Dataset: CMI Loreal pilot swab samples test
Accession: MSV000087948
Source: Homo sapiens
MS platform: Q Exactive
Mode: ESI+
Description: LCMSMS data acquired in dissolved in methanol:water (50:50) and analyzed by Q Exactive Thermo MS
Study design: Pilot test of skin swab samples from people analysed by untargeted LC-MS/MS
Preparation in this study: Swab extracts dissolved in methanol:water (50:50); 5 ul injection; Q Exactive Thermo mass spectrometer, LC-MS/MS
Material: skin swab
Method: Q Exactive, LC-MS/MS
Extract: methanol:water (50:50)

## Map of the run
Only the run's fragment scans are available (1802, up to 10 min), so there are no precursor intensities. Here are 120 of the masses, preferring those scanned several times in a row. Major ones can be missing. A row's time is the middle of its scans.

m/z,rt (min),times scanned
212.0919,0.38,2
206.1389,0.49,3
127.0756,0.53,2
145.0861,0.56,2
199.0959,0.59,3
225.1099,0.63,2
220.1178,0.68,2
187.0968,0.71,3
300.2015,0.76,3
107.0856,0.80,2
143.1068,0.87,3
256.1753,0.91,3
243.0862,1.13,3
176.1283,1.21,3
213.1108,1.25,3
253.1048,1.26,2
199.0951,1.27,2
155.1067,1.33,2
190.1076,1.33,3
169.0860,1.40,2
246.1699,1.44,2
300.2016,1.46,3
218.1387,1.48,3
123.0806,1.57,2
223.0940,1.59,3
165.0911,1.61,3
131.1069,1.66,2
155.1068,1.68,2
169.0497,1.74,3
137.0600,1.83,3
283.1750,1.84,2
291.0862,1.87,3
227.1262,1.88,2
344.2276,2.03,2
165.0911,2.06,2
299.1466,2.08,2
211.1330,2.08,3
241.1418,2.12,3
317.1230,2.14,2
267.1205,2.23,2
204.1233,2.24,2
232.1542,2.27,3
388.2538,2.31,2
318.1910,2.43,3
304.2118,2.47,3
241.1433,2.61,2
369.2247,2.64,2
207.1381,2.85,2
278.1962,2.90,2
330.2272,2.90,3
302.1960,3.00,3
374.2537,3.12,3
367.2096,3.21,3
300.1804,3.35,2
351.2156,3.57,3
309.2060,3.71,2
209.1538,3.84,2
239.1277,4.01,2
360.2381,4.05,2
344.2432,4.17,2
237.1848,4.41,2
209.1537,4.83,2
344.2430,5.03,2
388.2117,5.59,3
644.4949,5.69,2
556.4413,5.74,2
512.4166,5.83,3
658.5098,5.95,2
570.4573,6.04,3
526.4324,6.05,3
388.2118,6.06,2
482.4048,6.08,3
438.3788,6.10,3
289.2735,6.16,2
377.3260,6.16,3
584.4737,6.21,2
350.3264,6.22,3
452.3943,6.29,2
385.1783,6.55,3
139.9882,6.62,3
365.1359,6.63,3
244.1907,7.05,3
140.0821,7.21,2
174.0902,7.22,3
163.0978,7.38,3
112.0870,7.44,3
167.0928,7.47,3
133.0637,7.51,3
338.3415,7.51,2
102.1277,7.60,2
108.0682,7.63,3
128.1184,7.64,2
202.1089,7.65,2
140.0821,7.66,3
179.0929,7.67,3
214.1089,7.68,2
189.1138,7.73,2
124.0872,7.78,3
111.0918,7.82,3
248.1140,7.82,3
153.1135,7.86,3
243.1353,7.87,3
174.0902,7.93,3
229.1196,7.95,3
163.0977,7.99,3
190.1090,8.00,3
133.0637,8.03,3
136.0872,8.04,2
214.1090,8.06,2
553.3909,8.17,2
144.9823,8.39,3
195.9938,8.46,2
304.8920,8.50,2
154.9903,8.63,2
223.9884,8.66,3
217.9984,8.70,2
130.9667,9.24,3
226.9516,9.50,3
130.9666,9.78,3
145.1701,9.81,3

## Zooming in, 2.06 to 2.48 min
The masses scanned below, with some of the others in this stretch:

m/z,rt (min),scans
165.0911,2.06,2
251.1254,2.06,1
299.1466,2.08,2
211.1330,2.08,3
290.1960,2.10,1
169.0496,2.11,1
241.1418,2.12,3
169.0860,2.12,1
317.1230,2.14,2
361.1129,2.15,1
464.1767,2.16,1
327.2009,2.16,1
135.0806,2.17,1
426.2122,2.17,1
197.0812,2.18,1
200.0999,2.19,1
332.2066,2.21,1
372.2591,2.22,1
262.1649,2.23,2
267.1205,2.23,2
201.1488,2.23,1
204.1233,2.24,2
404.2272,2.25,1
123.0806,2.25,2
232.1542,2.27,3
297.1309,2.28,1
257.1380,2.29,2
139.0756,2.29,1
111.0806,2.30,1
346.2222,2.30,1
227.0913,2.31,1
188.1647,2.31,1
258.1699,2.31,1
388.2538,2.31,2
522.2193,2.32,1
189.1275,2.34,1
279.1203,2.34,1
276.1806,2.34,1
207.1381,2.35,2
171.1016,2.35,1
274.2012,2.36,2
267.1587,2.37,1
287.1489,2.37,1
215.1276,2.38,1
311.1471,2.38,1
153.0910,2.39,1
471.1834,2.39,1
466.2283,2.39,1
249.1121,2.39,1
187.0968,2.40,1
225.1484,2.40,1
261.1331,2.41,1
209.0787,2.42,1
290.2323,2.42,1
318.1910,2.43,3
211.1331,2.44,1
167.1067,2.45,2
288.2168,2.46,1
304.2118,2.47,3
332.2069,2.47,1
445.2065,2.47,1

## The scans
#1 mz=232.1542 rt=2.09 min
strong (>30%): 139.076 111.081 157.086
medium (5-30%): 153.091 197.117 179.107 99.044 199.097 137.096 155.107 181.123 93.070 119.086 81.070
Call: Composition C11H22NO4+; not identified further.
Annotated peaks:
m/z 81.070 C6H9+
m/z 93.070 C7H9+
m/z 99.044 C5H7O2+
m/z 111.081 C7H11O+
m/z 119.086 C9H11+
m/z 137.096 C9H13O+
m/z 139.076 C8H11O2+
m/z 153.091 C9H13O2+
m/z 155.107 C9H15O2+ (loss of C2H7NO2)
m/z 157.086 C8H13O3+ (loss of C3H9NO)
m/z 179.107 C11H15O2+ (loss of 2 H2O + NH3)
m/z 197.117 C11H17O3+ (loss of H2O + NH3)

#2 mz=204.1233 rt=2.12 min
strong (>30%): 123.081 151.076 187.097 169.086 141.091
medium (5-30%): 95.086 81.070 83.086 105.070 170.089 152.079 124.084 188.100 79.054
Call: C9H18NO4+; most likely C9H14O4 as [M+NH4]+. No structure assigned.
Annotated peaks:
m/z 79.054 C6H7+
m/z 81.070 C6H9+
m/z 83.086 C6H11+
m/z 95.086 C7H11+
m/z 105.070 C8H9+
m/z 123.081 C8H11O+
m/z 141.091 C8H13O2+ (loss of CH5NO2)
m/z 151.076 C9H11O2+ (loss of 2 H2O + NH3)
m/z 169.086 C9H13O3+ (loss of H2O + NH3)
m/z 187.097 C9H15O4+ (loss of NH3)

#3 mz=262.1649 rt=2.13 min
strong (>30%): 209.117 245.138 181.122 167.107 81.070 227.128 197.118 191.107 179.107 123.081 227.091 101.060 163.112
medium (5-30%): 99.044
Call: Composition C12H24NO5+; not identified further.
Annotated peaks:
m/z 81.070 C6H9+
m/z 99.044 C5H7O2+
m/z 101.060 C5H9O2+
m/z 123.081 C8H11O+
m/z 163.112 C11H15O+
m/z 167.107 C10H15O2+
m/z 179.107 C11H15O2+
m/z 181.122 C11H17O2+
m/z 191.107 C12H15O2+
m/z 197.118 C11H17O3+
m/z 209.117 C12H17O3+ (loss of 2 H2O + NH3)
m/z 227.128 C12H19O4+ (loss of H2O + NH3)
m/z 245.138 C12H21O5+ (loss of NH3)

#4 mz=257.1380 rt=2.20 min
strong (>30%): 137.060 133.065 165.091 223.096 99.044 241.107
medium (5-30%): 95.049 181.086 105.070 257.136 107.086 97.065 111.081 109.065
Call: Composition C13H21O5+; not identified further.
Annotated peaks:
m/z 95.049 C6H7O+
m/z 97.065 C6H9O+
m/z 99.044 C5H7O2+
m/z 105.070 C8H9+
m/z 107.086 C8H11+
m/z 109.065 C7H9O+
m/z 111.081 C7H11O+
m/z 133.065 C9H9O+
m/z 137.060 C8H9O2+
m/z 165.091 C10H13O2+ (loss of C3H8O3)
m/z 181.086 C10H13O3+ (loss of C3H8O2)
m/z 223.096 C12H15O4+
m/z 241.107 C12H17O5+ (loss of CH4)
m/z 257.136 C13H21O5+ (precursor)

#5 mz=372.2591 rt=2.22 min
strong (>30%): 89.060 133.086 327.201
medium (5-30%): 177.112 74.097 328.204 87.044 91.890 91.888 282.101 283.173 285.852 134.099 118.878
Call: C16H38NO8+; most likely C16H34O8 as [M+NH4]+. No structure assigned.
Annotated peaks:
m/z 87.044 C4H7O2+
m/z 89.060 C4H9O2+
m/z 133.086 C6H13O3+
m/z 177.112 C8H17O4+
m/z 327.201 C14H31O8+ (loss of C2H7N)
Ranked candidates for C16H34O8 [M+NH4]+:
CCOCCOCCOCCOCCOCCOCCOCCO (20%)
not listed (80%)

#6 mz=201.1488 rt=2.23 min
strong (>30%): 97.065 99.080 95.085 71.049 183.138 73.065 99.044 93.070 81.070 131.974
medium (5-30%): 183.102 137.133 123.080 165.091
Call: Composition C11H21O3+; not identified further.
Annotated peaks:
m/z 71.049 C4H7O+
m/z 73.065 C4H9O+
m/z 81.070 C6H9+
m/z 93.070 C7H9+
m/z 95.085 C7H11+
m/z 97.065 C6H9O+
m/z 99.044 C5H7O2+
m/z 99.080 C6H11O+
m/z 123.080 C8H11O+
m/z 137.133 C10H17+ (loss of CH2O2 + H2O)
m/z 183.138 C11H19O2+ (loss of H2O)

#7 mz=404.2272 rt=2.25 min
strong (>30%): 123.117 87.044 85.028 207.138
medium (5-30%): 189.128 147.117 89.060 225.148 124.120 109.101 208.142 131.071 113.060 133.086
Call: C19H34NO8+; most likely C19H30O8 as [M+NH4]+. No structure assigned.
Annotated peaks:
m/z 85.028 C4H5O2+
m/z 87.044 C4H7O2+
m/z 89.060 C4H9O2+
m/z 109.101 C8H13+
m/z 113.060 C6H9O2+
m/z 123.117 C9H15+
m/z 131.071 C6H11O3+
m/z 133.086 C6H13O3+
m/z 147.117 C11H15+
m/z 189.128 C13H17O+
m/z 207.138 C13H19O2+
m/z 225.148 C13H21O3+
Ranked candidates for C19H30O8 [M+NH4]+:
CC(=O)C=C(O)C1=C(C)CC(OC2OC(CO)C(O)C(O)C2O)CC1(C)C (23%)
CC(=O)C=CC12OC1(C)CC(OC1OC(CO)C(O)C(O)C1O)CC2(C)C (8%)
Sonchuionoside C, CC(=O)C=CC1=C(C)C(O)C(OC2OC(CO)C(O)C(O)C2O)CC1(C)C (6%)
Citroside A, CC(=O)C=C=C1C(C)(C)CC(O)CC1(C)OC1OC(CO)C(O)C(O)C1O (4%)
not listed (59%)

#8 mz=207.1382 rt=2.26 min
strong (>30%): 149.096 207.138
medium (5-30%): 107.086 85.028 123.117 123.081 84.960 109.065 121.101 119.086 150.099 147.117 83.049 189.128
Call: Composition C13H19O2+; not identified further.
Annotated peaks:
m/z 83.049 C5H7O+
m/z 85.028 C4H5O2+
m/z 107.086 C8H11+
m/z 109.065 C7H9O+ (loss of C6H10O)
m/z 119.086 C9H11+ (loss of C4H8O2)
m/z 121.101 C9H13+ (loss of C4H6O2)
m/z 123.081 C8H11O+ (loss of C5H8O)
m/z 123.117 C9H15+ (loss of C4H4O2)
m/z 147.117 C11H15+ (loss of C2H4O2)
m/z 149.096 C10H13O+ (loss of C3H6O)
m/z 189.128 C13H17O+ (loss of H2O)
m/z 207.138 C13H19O2+ (precursor)

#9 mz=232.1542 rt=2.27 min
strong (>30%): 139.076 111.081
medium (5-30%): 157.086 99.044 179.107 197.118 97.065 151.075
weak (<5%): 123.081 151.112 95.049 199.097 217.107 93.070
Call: Composition C11H22NO4+; not identified further.
Annotated peaks:
m/z 97.065 C6H9O+
m/z 99.044 C5H7O2+
m/z 111.081 C7H11O+
m/z 123.081 C8H11O+
m/z 139.076 C8H11O2+
m/z 151.075 C9H11O2+
m/z 151.112 C10H15O+
m/z 157.086 C8H13O3+ (loss of C3H9NO)
m/z 179.107 C11H15O2+ (loss of 2 H2O + NH3)
m/z 197.118 C11H17O3+ (loss of H2O + NH3)

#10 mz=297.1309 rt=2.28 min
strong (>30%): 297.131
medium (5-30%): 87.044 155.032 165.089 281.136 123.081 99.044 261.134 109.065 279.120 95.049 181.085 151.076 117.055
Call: Composition C13H22NaO6+; not identified further. This ion alone may not settle the call.
Annotated peaks:
m/z 87.044 C4H7O2+
m/z 95.049 C6H7O+
m/z 99.044 C5H7O2+
m/z 109.065 C7H9O+
m/z 117.055 C5H9O3+
m/z 123.081 C8H11O+
m/z 151.076 C9H11O2+
m/z 155.032 C5H8NaO4+
m/z 165.089 C8H14NaO2+
m/z 181.085 C10H13O3+
m/z 261.134 C12H21O6+ (loss of CHNa)
m/z 279.120 C13H20NaO5+ (loss of H2O)
m/z 297.131 C13H22NaO6+ (precursor)

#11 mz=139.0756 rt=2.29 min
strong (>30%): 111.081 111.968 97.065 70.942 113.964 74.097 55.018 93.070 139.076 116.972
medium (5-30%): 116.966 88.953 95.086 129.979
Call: Precursor loses CO to 111.081, C2H2O to 97.065, CO2 to 95.086, CH2O2 to 93.070. Small ions: 111.081 C7H11O+, 97.065 C6H9O+, 95.086 C7H11+, 93.070 C7H9+, 74.097 C4H12N+, 55.018 C3H3O+.

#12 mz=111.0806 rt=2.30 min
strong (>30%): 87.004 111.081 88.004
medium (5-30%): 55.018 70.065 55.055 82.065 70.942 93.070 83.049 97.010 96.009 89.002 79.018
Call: Precursor loses H2O to 93.070, C2H4 to 83.049, C4H8 to 55.018. Small ions: 93.070 C7H9+, 83.049 C5H7O+, 82.065 C5H8N+, 70.065 C4H8N+, 55.055 C4H7+, 55.018 C3H3O+.

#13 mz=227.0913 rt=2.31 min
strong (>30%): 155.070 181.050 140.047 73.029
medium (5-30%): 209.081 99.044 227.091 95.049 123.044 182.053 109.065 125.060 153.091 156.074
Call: C11H15O5+; most likely C11H14O5 as [M+H]+. No structure assigned. Likely class: Organooxygen compounds.
Annotated peaks:
m/z 73.029 C3H5O2+
m/z 95.049 C6H7O+
m/z 99.044 C5H7O2+
m/z 109.065 C7H9O+
m/z 123.044 C7H7O2+
m/z 125.060 C7H9O2+
m/z 140.047 C7H8O3+•
m/z 153.091 C9H13O2+ (loss of C2H2O3)
m/z 155.070 C8H11O3+ (loss of C3H4O2)
m/z 181.050 C9H9O4+ (loss of C2H6O)
m/z 209.081 C11H13O4+ (loss of H2O)
m/z 227.091 C11H15O5+ (precursor)
Ranked candidates for C11H14O5 [M+H]+:
COc1cc(C(=O)CCO)cc(OC)c1O (44%)
COc1cc(C(=O)CCO)cc(CO)c1O (3%)
not listed (53%)

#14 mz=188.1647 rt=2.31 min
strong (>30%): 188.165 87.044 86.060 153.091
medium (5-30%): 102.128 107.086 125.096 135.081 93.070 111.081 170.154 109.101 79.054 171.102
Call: C10H22NO2+; most likely C10H21NO2 as [M+H]+. No structure assigned.
Annotated peaks:
m/z 79.054 C6H7+
m/z 86.060 C4H8NO+
m/z 87.044 C4H7O2+
m/z 93.070 C7H9+
m/z 102.128 C6H16N+ (loss of C4H6O2)
m/z 107.086 C8H11+
m/z 109.101 C8H13+
m/z 111.081 C7H11O+
m/z 125.096 C8H13O+
m/z 170.154 C10H20NO+ (loss of H2O)
m/z 188.165 C10H22NO2+ (precursor)

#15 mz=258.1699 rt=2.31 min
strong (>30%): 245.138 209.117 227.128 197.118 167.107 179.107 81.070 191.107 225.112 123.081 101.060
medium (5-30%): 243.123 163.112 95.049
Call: Tentative composition C13H24NO4+. This ion alone may not settle the call.
Annotated peaks:
m/z 81.070 C6H9+
m/z 95.049 C6H7O+
m/z 101.060 C5H9O2+
m/z 123.081 C8H11O+
m/z 163.112 C11H15O+
m/z 167.107 C10H15O2+ (loss of C3H9NO2)
m/z 179.107 C11H15O2+
m/z 191.107 C12H15O2+
m/z 197.118 C11H17O3+ (loss of C2H7NO)
m/z 209.117 C12H17O3+
m/z 227.128 C12H19O4+ (loss of CH5N)

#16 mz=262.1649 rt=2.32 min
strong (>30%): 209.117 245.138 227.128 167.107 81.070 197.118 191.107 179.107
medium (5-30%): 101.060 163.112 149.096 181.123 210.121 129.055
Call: C12H24NO5+; most likely C12H20O5 as [M+NH4]+. No structure assigned.
Annotated peaks:
m/z 81.070 C6H9+
m/z 101.060 C5H9O2+
m/z 129.055 C6H9O3+
m/z 149.096 C10H13O+
m/z 163.112 C11H15O+
m/z 167.107 C10H15O2+
m/z 179.107 C11H15O2+
m/z 181.123 C11H17O2+
m/z 191.107 C12H15O2+
m/z 197.118 C11H17O3+
m/z 209.117 C12H17O3+ (loss of 2 H2O + NH3)
m/z 227.128 C12H19O4+ (loss of H2O + NH3)
m/z 245.138 C12H21O5+ (loss of NH3)

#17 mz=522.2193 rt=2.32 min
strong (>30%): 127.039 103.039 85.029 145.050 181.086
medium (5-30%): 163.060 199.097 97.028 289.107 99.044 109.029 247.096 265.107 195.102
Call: C22H36NO13+; most likely C22H32O13 as [M+NH4]+. No structure assigned.
Annotated peaks:
m/z 85.029 C4H5O2+
m/z 97.028 C5H5O2+
m/z 99.044 C5H7O2+
m/z 103.039 C4H7O3+
m/z 109.029 C6H5O2+
m/z 127.039 C6H7O3+
m/z 145.050 C6H9O4+
m/z 163.060 C6H11O5+
m/z 181.086 C10H13O3+
m/z 195.102 C11H15O3+
m/z 199.097 C10H15O4+
m/z 247.096 C14H15O4+
m/z 265.107 C14H17O5+

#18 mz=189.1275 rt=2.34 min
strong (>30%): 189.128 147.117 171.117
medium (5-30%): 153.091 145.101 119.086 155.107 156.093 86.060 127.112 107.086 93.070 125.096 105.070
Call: Composition C13H17O+; not identified further.
Annotated peaks:
m/z 93.070 C7H9+ (loss of C6H8O)
m/z 105.070 C8H9+ (loss of C5H8O)
m/z 107.086 C8H11+ (loss of C5H6O)
m/z 119.086 C9H11+ (loss of C4H6O)
m/z 125.096 C8H13O+ (loss of C5H4)
m/z 145.101 C11H13+ (loss of C2H4O)
m/z 147.117 C11H15+ (loss of C2H2O)
m/z 156.093 C12H12+•
m/z 171.117 C13H15+ (loss of H2O)
m/z 189.128 C13H17O+ (precursor)

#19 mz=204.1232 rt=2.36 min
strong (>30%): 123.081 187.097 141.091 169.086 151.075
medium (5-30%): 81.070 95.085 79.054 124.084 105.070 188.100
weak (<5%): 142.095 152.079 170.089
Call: C9H18NO4+; most likely C9H14O4 as [M+NH4]+. No structure assigned.
Annotated peaks:
m/z 79.054 C6H7+
m/z 81.070 C6H9+
m/z 95.085 C7H11+
m/z 105.070 C8H9+
m/z 123.081 C8H11O+
m/z 141.091 C8H13O2+ (loss of CH5NO2)
m/z 151.075 C9H11O2+ (loss of 2 H2O + NH3)
m/z 169.086 C9H13O3+ (loss of H2O + NH3)
m/z 187.097 C9H15O4+ (loss of NH3)

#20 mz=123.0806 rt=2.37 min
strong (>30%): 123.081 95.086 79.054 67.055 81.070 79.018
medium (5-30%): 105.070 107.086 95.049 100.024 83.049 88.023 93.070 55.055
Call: Composition C8H11O+; not identified further.
Annotated peaks:
m/z 55.055 C4H7+ (loss of C4H4O)
m/z 67.055 C5H7+ (loss of C3H4O)
m/z 79.018 C5H3O+ (loss of C3H8)
m/z 79.054 C6H7+ (loss of C2H4O)
m/z 81.070 C6H9+ (loss of C2H2O)
m/z 83.049 C5H7O+ (loss of C3H4)
m/z 93.070 C7H9+ (loss of CH2O)
m/z 95.049 C6H7O+ (loss of C2H4)
m/z 95.086 C7H11+ (loss of CO)
m/z 105.070 C8H9+ (loss of H2O)
m/z 123.081 C8H11O+ (precursor)

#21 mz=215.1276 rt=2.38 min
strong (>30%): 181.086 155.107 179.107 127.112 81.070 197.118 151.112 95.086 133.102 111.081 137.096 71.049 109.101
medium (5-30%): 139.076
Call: Composition C11H19O4+; not identified further.
Annotated peaks:
m/z 71.049 C4H7O+
m/z 81.070 C6H9+
m/z 95.086 C7H11+
m/z 109.101 C8H13+
m/z 111.081 C7H11O+
m/z 127.112 C8H15O+ (loss of C3H4O3)
m/z 133.102 C10H13+
m/z 137.096 C9H13O+ (loss of C2H6O3)
m/z 139.076 C8H11O2+ (loss of C3H8O2)
m/z 151.112 C10H15O+ (loss of CH2O2 + H2O)
m/z 155.107 C9H15O2+ (loss of C2H4O2)
m/z 179.107 C11H15O2+ (loss of 2 H2O)
m/z 181.086 C10H13O3+
m/z 197.118 C11H17O3+ (loss of H2O)

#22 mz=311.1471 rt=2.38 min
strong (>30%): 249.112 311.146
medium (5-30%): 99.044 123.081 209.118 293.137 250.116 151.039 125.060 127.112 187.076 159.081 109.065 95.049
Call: Ranked ion formulas (unconfirmed): C14H24NaO6+ 0.20. Small ions: 127.112 C8H15O+, 125.060 C7H9O2+, 123.081 C8H11O+, 109.065 C7H9O+, 99.044 C5H7O2+, 95.049 C6H7O+.

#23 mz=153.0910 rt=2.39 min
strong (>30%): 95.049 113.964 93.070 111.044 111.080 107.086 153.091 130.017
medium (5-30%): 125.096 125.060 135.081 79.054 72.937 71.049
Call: Composition C9H13O2+; not identified further.
Annotated peaks:
m/z 71.049 C4H7O+ (loss of C5H6O)
m/z 79.054 C6H7+ (loss of C3H6O2)
m/z 93.070 C7H9+ (loss of C2H4O2)
m/z 95.049 C6H7O+ (loss of C3H6O)
m/z 107.086 C8H11+ (loss of CH2O2)
m/z 111.044 C6H7O2+ (loss of C3H6)
m/z 111.080 C7H11O+ (loss of C2H2O)
m/z 125.060 C7H9O2+ (loss of C2H4)
m/z 125.096 C8H13O+ (loss of CO)
m/z 135.081 C9H11O+ (loss of H2O)
m/z 153.091 C9H13O2+ (precursor)

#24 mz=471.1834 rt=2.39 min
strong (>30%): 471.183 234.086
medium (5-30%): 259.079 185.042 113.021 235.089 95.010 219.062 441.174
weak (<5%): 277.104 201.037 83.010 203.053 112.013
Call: C20H32NaO11+; most likely C20H32O11 as [M+Na]+. No structure assigned. Likely class: Benzene and substituted derivatives.
Annotated peaks:
m/z 83.010 C2H4NaO2+
m/z 95.010 C3H4NaO2+
m/z 113.021 C3H6NaO3+
m/z 185.042 C6H10NaO5+
m/z 201.037 C6H10NaO6+
m/z 203.053 C6H12NaO6+
m/z 219.062 C10H12NaO4+
m/z 234.086 C11H15NaO4+•
m/z 259.079 C9H16NaO7+
m/z 277.104 C13H18NaO5+
m/z 441.174 C19H30NaO10+ (loss of CH2O)
m/z 471.183 C20H32NaO11+ (precursor)
Ranked candidates for C20H32O11 [M+Na]+:
COc1cc(CCCO)cc(OC)c1OC(CO)COC1OC(CO)C(O)C(O)C1O (in silico) (19%)
COc1cc(OC(CO)COC2OC(CO)C(O)C(O)C2O)c(OC)cc1CCCO (13%)
not listed (68%)

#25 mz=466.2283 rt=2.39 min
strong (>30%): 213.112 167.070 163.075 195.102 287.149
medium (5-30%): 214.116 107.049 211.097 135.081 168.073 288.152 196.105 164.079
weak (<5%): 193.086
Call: Comes out with scan 24, and the two masses fit one molecule, C20H32O11, as [M+Na]+ there and [M+NH4]+ here. So this ion is probably C20H36NO11+.
Annotated peaks:
m/z 107.049 C7H7O+
m/z 135.081 C9H11O+
m/z 163.075 C10H11O2+
m/z 167.070 C9H11O3+
m/z 195.102 C11H15O3+
m/z 211.097 C11H15O4+
m/z 213.112 C11H17O4+
m/z 287.149 C14H23O6+
Ranked candidates for C20H32O11 [M+NH4]+:
COc1cc(CCCO)cc(OC)c1OC(CO)COC1OC(CO)C(O)C(O)C1O (in silico) (14%)
COc1cc(OC(CO)COC2OC(CO)C(O)C(O)C2O)c(OC)cc1CCCO (6%)
not listed (80%)

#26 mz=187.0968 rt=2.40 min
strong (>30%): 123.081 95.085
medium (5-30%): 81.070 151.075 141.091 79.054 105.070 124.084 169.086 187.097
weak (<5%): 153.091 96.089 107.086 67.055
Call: Composition C9H15O4+; not identified further.
Annotated peaks:
m/z 79.054 C6H7+
m/z 81.070 C6H9+
m/z 95.085 C7H11+ (loss of C2H4O4)
m/z 105.070 C8H9+
m/z 123.081 C8H11O+ (loss of CH2O2 + H2O)
m/z 141.091 C8H13O2+ (loss of CH2O2)
m/z 151.075 C9H11O2+ (loss of 2 H2O)
m/z 169.086 C9H13O3+ (loss of H2O)
m/z 187.097 C9H15O4+ (precursor)

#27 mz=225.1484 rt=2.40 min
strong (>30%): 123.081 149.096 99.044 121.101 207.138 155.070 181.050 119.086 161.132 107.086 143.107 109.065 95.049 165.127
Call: Composition C13H21O3+; not identified further.
Annotated peaks:
m/z 95.049 C6H7O+
m/z 99.044 C5H7O2+
m/z 107.086 C8H11+
m/z 109.065 C7H9O+
m/z 119.086 C9H11+
m/z 121.101 C9H13+
m/z 123.081 C8H11O+
m/z 143.107 C8H15O2+ (loss of C5H6O)
m/z 149.096 C10H13O+ (loss of C3H8O2)
m/z 155.070 C8H11O3+ (loss of C5H10)
m/z 161.132 C12H17+ (loss of CH2O2 + H2O)
m/z 165.127 C11H17O+ (loss of C2H4O2)
m/z 207.138 C13H19O2+ (loss of H2O)

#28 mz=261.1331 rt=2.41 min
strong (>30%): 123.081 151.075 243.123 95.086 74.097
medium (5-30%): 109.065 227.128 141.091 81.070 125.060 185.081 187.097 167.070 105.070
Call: C12H21O6+; most likely C12H20O6 as [M+H]+. No structure assigned.
Annotated peaks:
m/z 81.070 C6H9+
m/z 95.086 C7H11+
m/z 105.070 C8H9+
m/z 109.065 C7H9O+
m/z 123.081 C8H11O+
m/z 125.060 C7H9O2+
m/z 141.091 C8H13O2+
m/z 151.075 C9H11O2+
m/z 167.070 C9H11O3+
m/z 185.081 C9H13O4+ (loss of C3H8O2)
m/z 187.097 C9H15O4+ (loss of C3H6O2)
m/z 243.123 C12H19O5+ (loss of H2O)

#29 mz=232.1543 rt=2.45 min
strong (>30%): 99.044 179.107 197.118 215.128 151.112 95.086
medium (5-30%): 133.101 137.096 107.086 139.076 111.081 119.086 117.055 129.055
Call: Composition C11H22NO4+; not identified further.
Annotated peaks:
m/z 95.086 C7H11+
m/z 99.044 C5H7O2+
m/z 107.086 C8H11+
m/z 111.081 C7H11O+
m/z 117.055 C5H9O3+
m/z 119.086 C9H11+
m/z 129.055 C6H9O3+
m/z 133.101 C10H13+
m/z 137.096 C9H13O+
m/z 139.076 C8H11O2+
m/z 151.112 C10H15O+
m/z 179.107 C11H15O2+ (loss of 2 H2O + NH3)
m/z 197.118 C11H17O3+ (loss of H2O + NH3)
m/z 215.128 C11H19O4+ (loss of NH3)

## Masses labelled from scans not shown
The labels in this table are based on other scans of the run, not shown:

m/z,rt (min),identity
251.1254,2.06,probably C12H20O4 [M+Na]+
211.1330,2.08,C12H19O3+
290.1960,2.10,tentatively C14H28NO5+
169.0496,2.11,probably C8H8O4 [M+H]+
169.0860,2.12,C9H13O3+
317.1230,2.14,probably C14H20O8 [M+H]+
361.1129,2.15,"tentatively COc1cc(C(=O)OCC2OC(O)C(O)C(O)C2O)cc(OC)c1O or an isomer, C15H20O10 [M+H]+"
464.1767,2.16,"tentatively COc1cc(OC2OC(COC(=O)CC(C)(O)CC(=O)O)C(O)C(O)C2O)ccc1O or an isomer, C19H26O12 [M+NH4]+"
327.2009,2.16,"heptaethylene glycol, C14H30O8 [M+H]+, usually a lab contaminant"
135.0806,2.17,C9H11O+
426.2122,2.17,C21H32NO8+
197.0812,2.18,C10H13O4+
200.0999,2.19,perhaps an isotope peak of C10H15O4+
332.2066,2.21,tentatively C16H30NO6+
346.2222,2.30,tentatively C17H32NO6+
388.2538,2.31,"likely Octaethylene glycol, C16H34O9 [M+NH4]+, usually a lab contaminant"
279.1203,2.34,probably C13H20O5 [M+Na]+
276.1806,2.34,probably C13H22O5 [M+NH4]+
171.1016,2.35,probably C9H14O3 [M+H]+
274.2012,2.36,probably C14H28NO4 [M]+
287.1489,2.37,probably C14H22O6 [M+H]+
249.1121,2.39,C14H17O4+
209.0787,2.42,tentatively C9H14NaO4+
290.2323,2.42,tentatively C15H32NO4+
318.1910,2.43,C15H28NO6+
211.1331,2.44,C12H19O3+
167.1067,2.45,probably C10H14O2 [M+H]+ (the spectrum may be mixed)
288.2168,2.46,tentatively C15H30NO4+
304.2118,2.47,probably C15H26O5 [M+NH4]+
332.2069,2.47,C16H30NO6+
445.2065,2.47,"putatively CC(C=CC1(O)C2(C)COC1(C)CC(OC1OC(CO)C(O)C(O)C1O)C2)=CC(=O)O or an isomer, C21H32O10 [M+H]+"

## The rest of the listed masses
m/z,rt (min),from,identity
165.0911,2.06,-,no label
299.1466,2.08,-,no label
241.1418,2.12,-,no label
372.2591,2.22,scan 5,probably C16H34O8 [M+NH4]+
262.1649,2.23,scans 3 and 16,probably C12H20O5 [M+NH4]+
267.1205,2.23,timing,probably [M+Na]+ of the molecule that gives 262.1649 (C12H20O5)
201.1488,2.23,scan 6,C11H21O3+
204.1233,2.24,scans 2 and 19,probably C9H14O4 [M+NH4]+
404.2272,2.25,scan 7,probably C19H30O8 [M+NH4]+
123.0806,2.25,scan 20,C8H11O+
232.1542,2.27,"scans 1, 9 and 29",C11H22NO4+
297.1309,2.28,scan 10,probably C13H22NaO6+
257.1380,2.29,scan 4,C13H21O5+
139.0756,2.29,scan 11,no label
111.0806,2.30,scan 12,no label
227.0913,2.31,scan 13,probably C11H14O5 [M+H]+
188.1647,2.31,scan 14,probably C10H21NO2 [M+H]+
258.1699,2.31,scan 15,tentatively C13H24NO4+
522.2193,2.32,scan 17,probably C22H32O13 [M+NH4]+
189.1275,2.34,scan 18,C13H17O+
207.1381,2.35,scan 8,C13H19O2+
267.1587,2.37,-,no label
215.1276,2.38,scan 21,C11H19O4+
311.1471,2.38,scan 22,no label
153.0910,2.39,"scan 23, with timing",probably [M+H-H2O]+ of the molecule that gives 171.1016 (C9H14O3)
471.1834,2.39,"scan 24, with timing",probably [M+Na]+ of the molecule that gives 466.2283 (C20H32O11)
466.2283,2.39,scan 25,probably C20H32O11 [M+NH4]+
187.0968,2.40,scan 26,C9H15O4+
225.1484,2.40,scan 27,C13H21O3+
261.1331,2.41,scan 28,probably C12H20O6 [M+H]+

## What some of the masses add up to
- At 2.23 min, 2 masses probably come from one molecule, C12H20O5: 262.1649 [M+NH4]+ and 267.1205 [M+Na]+.
- At 2.35 min, 2 masses probably come from one molecule, C9H14O3: 171.1016 [M+H]+ and 153.0910 [M+H-H2O]+.
- At 2.39 min, 2 masses probably come from one molecule, C20H32O11: 466.2283 [M+NH4]+ and 471.1834 [M+Na]+.